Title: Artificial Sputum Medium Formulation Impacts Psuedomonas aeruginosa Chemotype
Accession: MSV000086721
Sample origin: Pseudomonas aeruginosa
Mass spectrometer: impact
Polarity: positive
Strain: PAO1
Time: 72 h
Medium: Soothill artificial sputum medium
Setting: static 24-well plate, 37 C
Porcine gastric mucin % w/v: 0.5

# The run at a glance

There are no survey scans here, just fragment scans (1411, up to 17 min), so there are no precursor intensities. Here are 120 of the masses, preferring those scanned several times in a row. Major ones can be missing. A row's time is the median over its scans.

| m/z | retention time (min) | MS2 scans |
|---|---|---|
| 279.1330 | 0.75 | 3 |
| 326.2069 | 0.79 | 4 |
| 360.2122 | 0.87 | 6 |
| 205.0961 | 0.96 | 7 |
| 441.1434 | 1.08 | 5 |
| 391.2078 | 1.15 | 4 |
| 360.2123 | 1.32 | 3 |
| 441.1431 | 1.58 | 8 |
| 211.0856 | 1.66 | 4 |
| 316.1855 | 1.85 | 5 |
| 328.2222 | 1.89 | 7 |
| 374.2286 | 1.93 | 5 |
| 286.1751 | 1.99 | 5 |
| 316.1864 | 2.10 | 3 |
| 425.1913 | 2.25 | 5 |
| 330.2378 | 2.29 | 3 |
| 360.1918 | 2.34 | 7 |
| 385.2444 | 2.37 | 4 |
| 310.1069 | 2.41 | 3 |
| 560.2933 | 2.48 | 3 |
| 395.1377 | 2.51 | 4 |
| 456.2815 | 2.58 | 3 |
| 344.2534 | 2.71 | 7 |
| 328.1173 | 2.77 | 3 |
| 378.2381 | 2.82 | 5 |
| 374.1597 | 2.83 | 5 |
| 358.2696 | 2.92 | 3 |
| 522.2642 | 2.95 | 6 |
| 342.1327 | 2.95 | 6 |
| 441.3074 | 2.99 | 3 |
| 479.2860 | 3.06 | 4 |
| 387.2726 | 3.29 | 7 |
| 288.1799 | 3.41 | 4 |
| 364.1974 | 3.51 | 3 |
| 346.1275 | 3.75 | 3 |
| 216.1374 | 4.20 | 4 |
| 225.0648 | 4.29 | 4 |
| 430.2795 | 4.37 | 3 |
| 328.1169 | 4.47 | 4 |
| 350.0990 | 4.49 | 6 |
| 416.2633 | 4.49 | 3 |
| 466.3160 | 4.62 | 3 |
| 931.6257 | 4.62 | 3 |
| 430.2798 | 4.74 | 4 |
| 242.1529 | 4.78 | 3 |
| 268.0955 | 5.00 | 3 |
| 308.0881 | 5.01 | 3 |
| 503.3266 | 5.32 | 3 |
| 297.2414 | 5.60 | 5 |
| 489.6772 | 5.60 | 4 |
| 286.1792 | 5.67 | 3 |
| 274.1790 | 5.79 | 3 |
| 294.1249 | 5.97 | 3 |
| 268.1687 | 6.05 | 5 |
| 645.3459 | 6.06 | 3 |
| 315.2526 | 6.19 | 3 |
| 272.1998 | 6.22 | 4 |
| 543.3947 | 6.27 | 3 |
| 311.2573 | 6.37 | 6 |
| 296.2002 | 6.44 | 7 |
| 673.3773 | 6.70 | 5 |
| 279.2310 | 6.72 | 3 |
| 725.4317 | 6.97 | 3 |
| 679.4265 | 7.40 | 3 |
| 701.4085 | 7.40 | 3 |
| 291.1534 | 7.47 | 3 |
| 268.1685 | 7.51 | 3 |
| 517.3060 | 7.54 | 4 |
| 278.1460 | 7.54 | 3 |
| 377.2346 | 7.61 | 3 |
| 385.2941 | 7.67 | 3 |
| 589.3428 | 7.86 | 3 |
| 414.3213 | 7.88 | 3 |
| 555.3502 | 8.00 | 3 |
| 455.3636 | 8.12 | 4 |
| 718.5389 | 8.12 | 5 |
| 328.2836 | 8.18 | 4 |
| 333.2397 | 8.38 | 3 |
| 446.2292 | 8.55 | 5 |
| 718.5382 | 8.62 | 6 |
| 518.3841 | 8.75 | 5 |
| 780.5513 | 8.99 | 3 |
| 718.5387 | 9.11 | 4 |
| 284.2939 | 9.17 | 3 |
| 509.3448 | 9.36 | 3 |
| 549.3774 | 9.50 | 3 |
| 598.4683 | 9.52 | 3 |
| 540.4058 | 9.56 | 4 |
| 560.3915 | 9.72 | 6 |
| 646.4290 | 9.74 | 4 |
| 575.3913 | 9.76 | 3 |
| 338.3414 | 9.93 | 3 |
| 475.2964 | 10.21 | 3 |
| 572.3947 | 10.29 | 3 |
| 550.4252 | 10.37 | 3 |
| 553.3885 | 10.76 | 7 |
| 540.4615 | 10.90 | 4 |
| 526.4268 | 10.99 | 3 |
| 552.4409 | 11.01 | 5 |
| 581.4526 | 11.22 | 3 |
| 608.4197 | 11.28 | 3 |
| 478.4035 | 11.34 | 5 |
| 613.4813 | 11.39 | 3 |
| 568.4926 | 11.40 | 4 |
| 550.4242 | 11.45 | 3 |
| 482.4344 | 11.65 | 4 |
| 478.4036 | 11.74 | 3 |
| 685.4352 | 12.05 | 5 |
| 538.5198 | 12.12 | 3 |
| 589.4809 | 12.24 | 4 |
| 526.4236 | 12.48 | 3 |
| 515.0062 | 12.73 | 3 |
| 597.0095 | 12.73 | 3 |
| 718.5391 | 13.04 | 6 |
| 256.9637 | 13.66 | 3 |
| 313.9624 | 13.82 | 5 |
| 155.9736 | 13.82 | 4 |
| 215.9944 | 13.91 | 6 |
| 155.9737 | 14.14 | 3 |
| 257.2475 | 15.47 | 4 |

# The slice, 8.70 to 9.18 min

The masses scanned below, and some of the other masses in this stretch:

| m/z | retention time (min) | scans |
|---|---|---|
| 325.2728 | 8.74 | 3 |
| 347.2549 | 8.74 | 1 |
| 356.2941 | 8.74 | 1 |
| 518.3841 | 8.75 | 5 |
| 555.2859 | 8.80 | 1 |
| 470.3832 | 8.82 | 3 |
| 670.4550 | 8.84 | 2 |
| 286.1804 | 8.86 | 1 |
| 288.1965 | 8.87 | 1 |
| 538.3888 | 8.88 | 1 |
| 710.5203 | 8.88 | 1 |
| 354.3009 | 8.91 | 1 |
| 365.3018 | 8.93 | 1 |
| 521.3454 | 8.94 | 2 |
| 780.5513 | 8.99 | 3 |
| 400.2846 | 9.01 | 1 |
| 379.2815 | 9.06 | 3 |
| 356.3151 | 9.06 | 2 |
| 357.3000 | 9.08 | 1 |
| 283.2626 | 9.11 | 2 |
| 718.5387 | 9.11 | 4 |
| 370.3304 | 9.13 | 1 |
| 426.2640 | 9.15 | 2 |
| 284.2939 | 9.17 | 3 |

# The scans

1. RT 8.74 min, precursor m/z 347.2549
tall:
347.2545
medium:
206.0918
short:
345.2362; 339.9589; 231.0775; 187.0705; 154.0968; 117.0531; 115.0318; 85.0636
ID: Composition C20H36NaO3+; not identified further. This ion alone may not settle the call.

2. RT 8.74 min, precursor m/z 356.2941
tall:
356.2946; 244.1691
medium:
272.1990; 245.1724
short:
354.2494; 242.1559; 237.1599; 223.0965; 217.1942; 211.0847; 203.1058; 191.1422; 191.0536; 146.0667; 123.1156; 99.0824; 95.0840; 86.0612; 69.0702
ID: Best ion formula, uncertain: C24H38NO+. (p = 0.55).
Peak assignments:
  356.2946: C24H38NO+ (precursor)
  272.1990: C18H26NO+ (C6H12 lost)
  244.1691: C16H22NO+
  217.1942: C16H25+
  191.1422: C13H19O+
  123.1156: C9H15+
  95.0840: C7H11+
  69.0702: C5H9+

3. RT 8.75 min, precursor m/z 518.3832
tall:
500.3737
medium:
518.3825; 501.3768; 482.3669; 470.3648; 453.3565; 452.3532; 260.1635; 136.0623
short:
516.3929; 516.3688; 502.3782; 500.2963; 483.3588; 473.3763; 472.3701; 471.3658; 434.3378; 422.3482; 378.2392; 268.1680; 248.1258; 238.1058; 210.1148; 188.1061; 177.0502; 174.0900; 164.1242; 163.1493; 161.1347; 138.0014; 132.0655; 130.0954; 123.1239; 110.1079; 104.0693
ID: Composition C31H52NO5+; not identified further. This scan alone may not settle the call. (p = 0.96).
Peak assignments:
  518.3825: C31H52NO5+ (precursor)
  500.3737: C31H50NO4+ (H2O lost)
  452.3532: C30H46NO2+
  268.1680: C18H22NO+
  260.1635: C16H22NO2+
  248.1258: C14H18NO3+
  188.1061: C12H14NO+
  174.0900: C11H12NO+
  104.0693: C4H10NO2+

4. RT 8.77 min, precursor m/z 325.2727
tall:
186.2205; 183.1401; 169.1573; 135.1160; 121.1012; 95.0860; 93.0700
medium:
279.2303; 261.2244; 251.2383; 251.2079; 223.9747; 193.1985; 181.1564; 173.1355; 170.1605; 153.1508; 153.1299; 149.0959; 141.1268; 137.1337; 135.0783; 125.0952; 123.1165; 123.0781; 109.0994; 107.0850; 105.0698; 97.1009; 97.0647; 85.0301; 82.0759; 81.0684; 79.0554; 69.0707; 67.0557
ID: Best ion formula, uncertain: C20H37O3+.

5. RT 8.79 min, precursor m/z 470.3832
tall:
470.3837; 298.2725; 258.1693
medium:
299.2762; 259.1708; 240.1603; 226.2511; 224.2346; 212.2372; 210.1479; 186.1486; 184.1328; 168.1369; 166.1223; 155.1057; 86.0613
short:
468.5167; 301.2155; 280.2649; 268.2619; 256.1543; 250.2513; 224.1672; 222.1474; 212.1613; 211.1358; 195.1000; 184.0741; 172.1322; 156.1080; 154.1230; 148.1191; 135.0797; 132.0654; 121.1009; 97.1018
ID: Ranked ion formulas (unconfirmed): C27H52NO5+ 0.76. Assuming C27H52NO5+: peaks explained: 298.2725 C18H36NO2+, 268.2619 C17H34NO+, 258.1693 C13H24NO4+, 250.2513 C17H32N+, 240.1603 C13H22NO3+, 226.2511 C15H32N+, 222.1474 C13H20NO2+, 212.2372 C14H30N+, 210.1479 C12H20NO2+, 186.1486 C10H20NO2+, 184.1328 C10H18NO2+, 172.1322 C9H18NO2+, 168.1369 C10H18NO+, 166.1223 C10H16NO+, 155.1057 C9H15O2+, 154.1230 C9H16NO+, 121.1009 C9H13+, 97.1018 C7H13+.

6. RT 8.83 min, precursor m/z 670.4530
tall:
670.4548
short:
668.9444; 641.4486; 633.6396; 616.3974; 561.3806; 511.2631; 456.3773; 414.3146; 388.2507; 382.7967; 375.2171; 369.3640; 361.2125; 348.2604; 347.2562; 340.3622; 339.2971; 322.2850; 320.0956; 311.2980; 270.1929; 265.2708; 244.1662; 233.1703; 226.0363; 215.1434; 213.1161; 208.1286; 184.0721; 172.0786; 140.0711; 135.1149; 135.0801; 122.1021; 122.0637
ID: By mass alone: 140.0711 C7H10NO2+.

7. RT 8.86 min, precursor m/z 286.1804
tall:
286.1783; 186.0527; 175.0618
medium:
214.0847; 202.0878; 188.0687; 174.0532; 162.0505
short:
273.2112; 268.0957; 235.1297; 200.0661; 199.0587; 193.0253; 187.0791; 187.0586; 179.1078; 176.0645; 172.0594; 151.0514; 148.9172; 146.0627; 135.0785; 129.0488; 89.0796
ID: Best ion formula, uncertain: C18H24NO2+. (p = 0.55).
Ranked candidates for C18H23NO2 [M+H]+:
  1-hydroxy-2-(non-1-en-1-yl)quinolin-4-one, CCCCCCCC=Cc1cc(=O)c2ccccc2n1O (0.19)
  1-hydroxy-2-[(E)-non-2-enyl]quinolin-4-one, CCCCCCC=CCc1cc(=O)c2ccccc2n1O (0.04)
  3-(3-cyclohexylpropyl)-4-hydroxy-1H-quinolin-2-one, O=c1[nH]c2ccccc2c(O)c1CCCC1CCCCC1 (0.03)
  other (0.74)
Peak assignments:
  286.1783: C18H24NO2+ (precursor)
  214.0847: C13H12NO2+ (C5H12 lost)
  188.0687: C11H10NO2+ (C7H14 lost)
  175.0618: C10H9NO2+•
  174.0532: C10H8NO2+

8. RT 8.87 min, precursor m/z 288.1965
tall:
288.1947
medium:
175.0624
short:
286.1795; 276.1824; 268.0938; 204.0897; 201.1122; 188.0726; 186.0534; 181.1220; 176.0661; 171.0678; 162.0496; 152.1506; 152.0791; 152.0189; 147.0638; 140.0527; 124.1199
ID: Best ion formula, uncertain: C18H26NO2+.

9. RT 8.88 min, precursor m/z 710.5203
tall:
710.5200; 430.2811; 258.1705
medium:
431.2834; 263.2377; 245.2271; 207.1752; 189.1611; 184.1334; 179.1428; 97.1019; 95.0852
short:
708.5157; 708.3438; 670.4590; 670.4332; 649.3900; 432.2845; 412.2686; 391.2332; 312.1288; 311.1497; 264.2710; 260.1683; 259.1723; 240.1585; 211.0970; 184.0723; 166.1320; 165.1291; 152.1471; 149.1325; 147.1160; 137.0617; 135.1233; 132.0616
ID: By mass alone: 149.1325 C11H17+, 147.1160 C11H15+, 97.1019 C7H13+, 95.0852 C7H11+.

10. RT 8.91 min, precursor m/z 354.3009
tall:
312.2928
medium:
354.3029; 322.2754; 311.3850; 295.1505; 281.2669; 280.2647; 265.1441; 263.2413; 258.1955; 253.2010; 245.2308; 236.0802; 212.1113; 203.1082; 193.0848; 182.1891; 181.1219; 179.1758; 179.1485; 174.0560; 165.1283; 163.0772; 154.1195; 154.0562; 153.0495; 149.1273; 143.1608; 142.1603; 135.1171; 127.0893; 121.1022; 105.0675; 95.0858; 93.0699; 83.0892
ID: Mass differences fit CH4O to 322.2754. By mass alone: 149.1273 C6H17N2O2+, 135.1171 C10H15+, 95.0858 C7H11+, 93.0699 C7H9+.

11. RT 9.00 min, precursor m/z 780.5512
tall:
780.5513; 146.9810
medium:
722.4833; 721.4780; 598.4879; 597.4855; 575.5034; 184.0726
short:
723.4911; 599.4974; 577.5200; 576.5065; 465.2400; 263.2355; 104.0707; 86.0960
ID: C42H80NNaO8P+; most likely C42H80NO8P as [M+Na]+. No structure assigned. (p = 0.74). Likely class: Glycerophospholipids.
Peak assignments:
  780.5513: C42H80NNaO8P+ (precursor)
  723.4911: C39H73NaO8P+ (C3H7N lost)
  721.4780: C39H71NaO8P+ (C3H9N lost)
  575.5034: C37H67O4+
  146.9810: C2H5NaO4P+
  86.0960: C5H12N+

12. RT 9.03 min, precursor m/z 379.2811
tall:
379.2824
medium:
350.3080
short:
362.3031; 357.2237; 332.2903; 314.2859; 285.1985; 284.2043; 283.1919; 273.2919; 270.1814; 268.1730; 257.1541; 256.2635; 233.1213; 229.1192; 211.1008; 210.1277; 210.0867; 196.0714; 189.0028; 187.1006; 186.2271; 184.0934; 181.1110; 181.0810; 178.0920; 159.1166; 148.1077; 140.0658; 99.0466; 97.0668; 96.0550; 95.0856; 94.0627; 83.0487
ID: By mass alone: 159.1166 C12H15+, 95.0856 C7H11+.

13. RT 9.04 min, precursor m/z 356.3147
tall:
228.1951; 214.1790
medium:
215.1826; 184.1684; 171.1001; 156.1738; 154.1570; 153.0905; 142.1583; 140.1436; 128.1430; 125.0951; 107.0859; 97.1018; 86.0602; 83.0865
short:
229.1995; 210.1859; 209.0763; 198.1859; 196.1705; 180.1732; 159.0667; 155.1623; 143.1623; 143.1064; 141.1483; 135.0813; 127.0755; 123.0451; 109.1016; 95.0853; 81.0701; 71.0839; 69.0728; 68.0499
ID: Best ion formula, uncertain: C21H42NO3+. (p = 0.54).
Peak assignments:
  228.1951: C13H26NO2+
  214.1790: C12H24NO2+
  198.1859: C12H24NO+
  184.1684: C11H22NO+
  180.1732: C12H22N+
  171.1001: C9H15O3+
  156.1738: C10H22N+
  153.0905: C9H13O2+
  143.1064: C8H15O2+
  142.1583: C9H20N+
  140.1436: C9H18N+
  128.1430: C8H18N+
  127.0755: C7H11O2+
  125.0951: C8H13O+
  109.1016: C8H13+
  107.0859: C8H11+
  97.1018: C7H13+
  86.0602: C4H8NO+
  81.0701: C6H9+
  68.0499: C4H6N+

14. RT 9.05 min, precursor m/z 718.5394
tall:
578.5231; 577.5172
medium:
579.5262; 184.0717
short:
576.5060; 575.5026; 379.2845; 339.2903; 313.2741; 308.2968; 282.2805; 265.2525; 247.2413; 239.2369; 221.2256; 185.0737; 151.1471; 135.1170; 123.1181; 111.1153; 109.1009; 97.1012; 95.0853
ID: Composition C39H77NO8P+; not identified further. (p = 1.00). Likely class: Glycerophospholipids.
Peak assignments:
  577.5172: C37H69O4+
  576.5060: C33H71NO4P+
  575.5026: C37H67O4+
  265.2525: C18H33O+
  239.2369: C16H31O+
  184.0717: C5H15NO4P+
  109.1009: C8H13+

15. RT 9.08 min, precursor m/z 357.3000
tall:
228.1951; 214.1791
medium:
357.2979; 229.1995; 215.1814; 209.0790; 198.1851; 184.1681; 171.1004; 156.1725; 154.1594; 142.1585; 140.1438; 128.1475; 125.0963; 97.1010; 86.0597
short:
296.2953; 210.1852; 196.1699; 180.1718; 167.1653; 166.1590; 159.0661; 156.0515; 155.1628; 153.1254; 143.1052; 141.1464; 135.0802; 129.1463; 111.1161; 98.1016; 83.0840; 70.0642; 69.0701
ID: By mass alone: 166.1590 C11H20N+, 154.1594 C10H20N+, 142.1585 C9H20N+, 140.1438 C9H18N+, 125.0963 C8H13O+, 97.1010 C7H13+, 86.0597 C4H8NO+, 83.0840 C6H11+, 69.0701 C5H9+.

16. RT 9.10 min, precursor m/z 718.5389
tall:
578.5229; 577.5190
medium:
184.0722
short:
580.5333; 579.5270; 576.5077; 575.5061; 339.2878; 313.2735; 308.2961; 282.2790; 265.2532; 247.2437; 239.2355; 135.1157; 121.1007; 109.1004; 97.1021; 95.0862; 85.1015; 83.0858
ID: Composition C39H77NO8P+; not identified further. (p = 0.99). Likely class: Glycerophospholipids.
Peak assignments:
  577.5190: C37H69O4+
  576.5077: C33H71NO4P+
  265.2532: C18H33O+
  239.2355: C16H31O+
  184.0722: C5H15NO4P+
  95.0862: C7H11+

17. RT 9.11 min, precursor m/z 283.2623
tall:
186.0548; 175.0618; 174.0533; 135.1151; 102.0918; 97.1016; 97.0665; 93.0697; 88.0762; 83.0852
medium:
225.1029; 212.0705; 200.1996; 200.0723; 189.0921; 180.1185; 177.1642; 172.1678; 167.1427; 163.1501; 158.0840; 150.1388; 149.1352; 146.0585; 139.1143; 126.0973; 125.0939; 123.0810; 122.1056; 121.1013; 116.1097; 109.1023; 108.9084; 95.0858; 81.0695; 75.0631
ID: Composition C18H35O2+; not identified further. Much of the strong signal is not assigned to this ion.

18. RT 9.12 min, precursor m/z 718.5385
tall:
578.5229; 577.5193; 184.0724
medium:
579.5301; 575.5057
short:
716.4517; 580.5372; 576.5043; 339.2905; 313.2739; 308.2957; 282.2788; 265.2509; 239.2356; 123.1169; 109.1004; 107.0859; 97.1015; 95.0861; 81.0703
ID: Composition C39H77NO8P+; not identified further. (p = 0.99).
Peak assignments:
  579.5301: C37H71O4+
  577.5193: C37H69O4+
  575.5057: C37H67O4+
  265.2509: C18H33O+
  239.2356: C16H31O+
  184.0724: C5H15NO4P+
  109.1004: C8H13+
  95.0861: C7H11+

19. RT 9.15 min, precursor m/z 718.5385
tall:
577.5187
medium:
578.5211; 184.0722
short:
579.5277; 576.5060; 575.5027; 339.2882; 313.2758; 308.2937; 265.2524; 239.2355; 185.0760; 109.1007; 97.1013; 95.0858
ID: Composition C39H77NO8P+; not identified further. (p = 1.00). Likely class: Glycerophospholipids.
Peak assignments:
  577.5187: C37H69O4+
  576.5060: C33H71NO4P+
  575.5027: C37H67O4+
  265.2524: C18H33O+
  239.2355: C16H31O+
  184.0722: C5H15NO4P+

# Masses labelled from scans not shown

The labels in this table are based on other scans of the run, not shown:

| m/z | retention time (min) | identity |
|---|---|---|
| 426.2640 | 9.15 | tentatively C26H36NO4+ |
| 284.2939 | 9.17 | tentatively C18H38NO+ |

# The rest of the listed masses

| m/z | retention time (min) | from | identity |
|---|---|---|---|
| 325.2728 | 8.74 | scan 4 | tentatively C20H37O3+ |
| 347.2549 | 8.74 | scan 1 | probably C20H36NaO3+ |
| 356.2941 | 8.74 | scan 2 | tentatively C24H38NO+ |
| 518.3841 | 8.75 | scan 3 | probably C31H52NO5+ |
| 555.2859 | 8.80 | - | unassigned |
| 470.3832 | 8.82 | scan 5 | unassigned |
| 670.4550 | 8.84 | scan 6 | unassigned |
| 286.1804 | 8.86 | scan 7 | tentatively C18H24NO2+ |
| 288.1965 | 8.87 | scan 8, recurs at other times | tentatively C18H26NO2+ (perhaps background, or a peak's tail) |
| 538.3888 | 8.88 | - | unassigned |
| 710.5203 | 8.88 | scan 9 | unassigned |
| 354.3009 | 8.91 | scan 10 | unassigned |
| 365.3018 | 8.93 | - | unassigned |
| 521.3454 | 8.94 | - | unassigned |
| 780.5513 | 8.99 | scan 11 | probably C42H80NO8P [M+Na]+ |
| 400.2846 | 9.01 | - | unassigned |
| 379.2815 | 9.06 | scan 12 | unassigned |
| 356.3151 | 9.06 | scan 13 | tentatively C21H42NO3+ |
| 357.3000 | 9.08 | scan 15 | unassigned |
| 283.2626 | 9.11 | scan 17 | probably C18H35O2+ (the spectrum may be mixed) |
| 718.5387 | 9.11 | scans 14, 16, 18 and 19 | C39H77NO8P+ |
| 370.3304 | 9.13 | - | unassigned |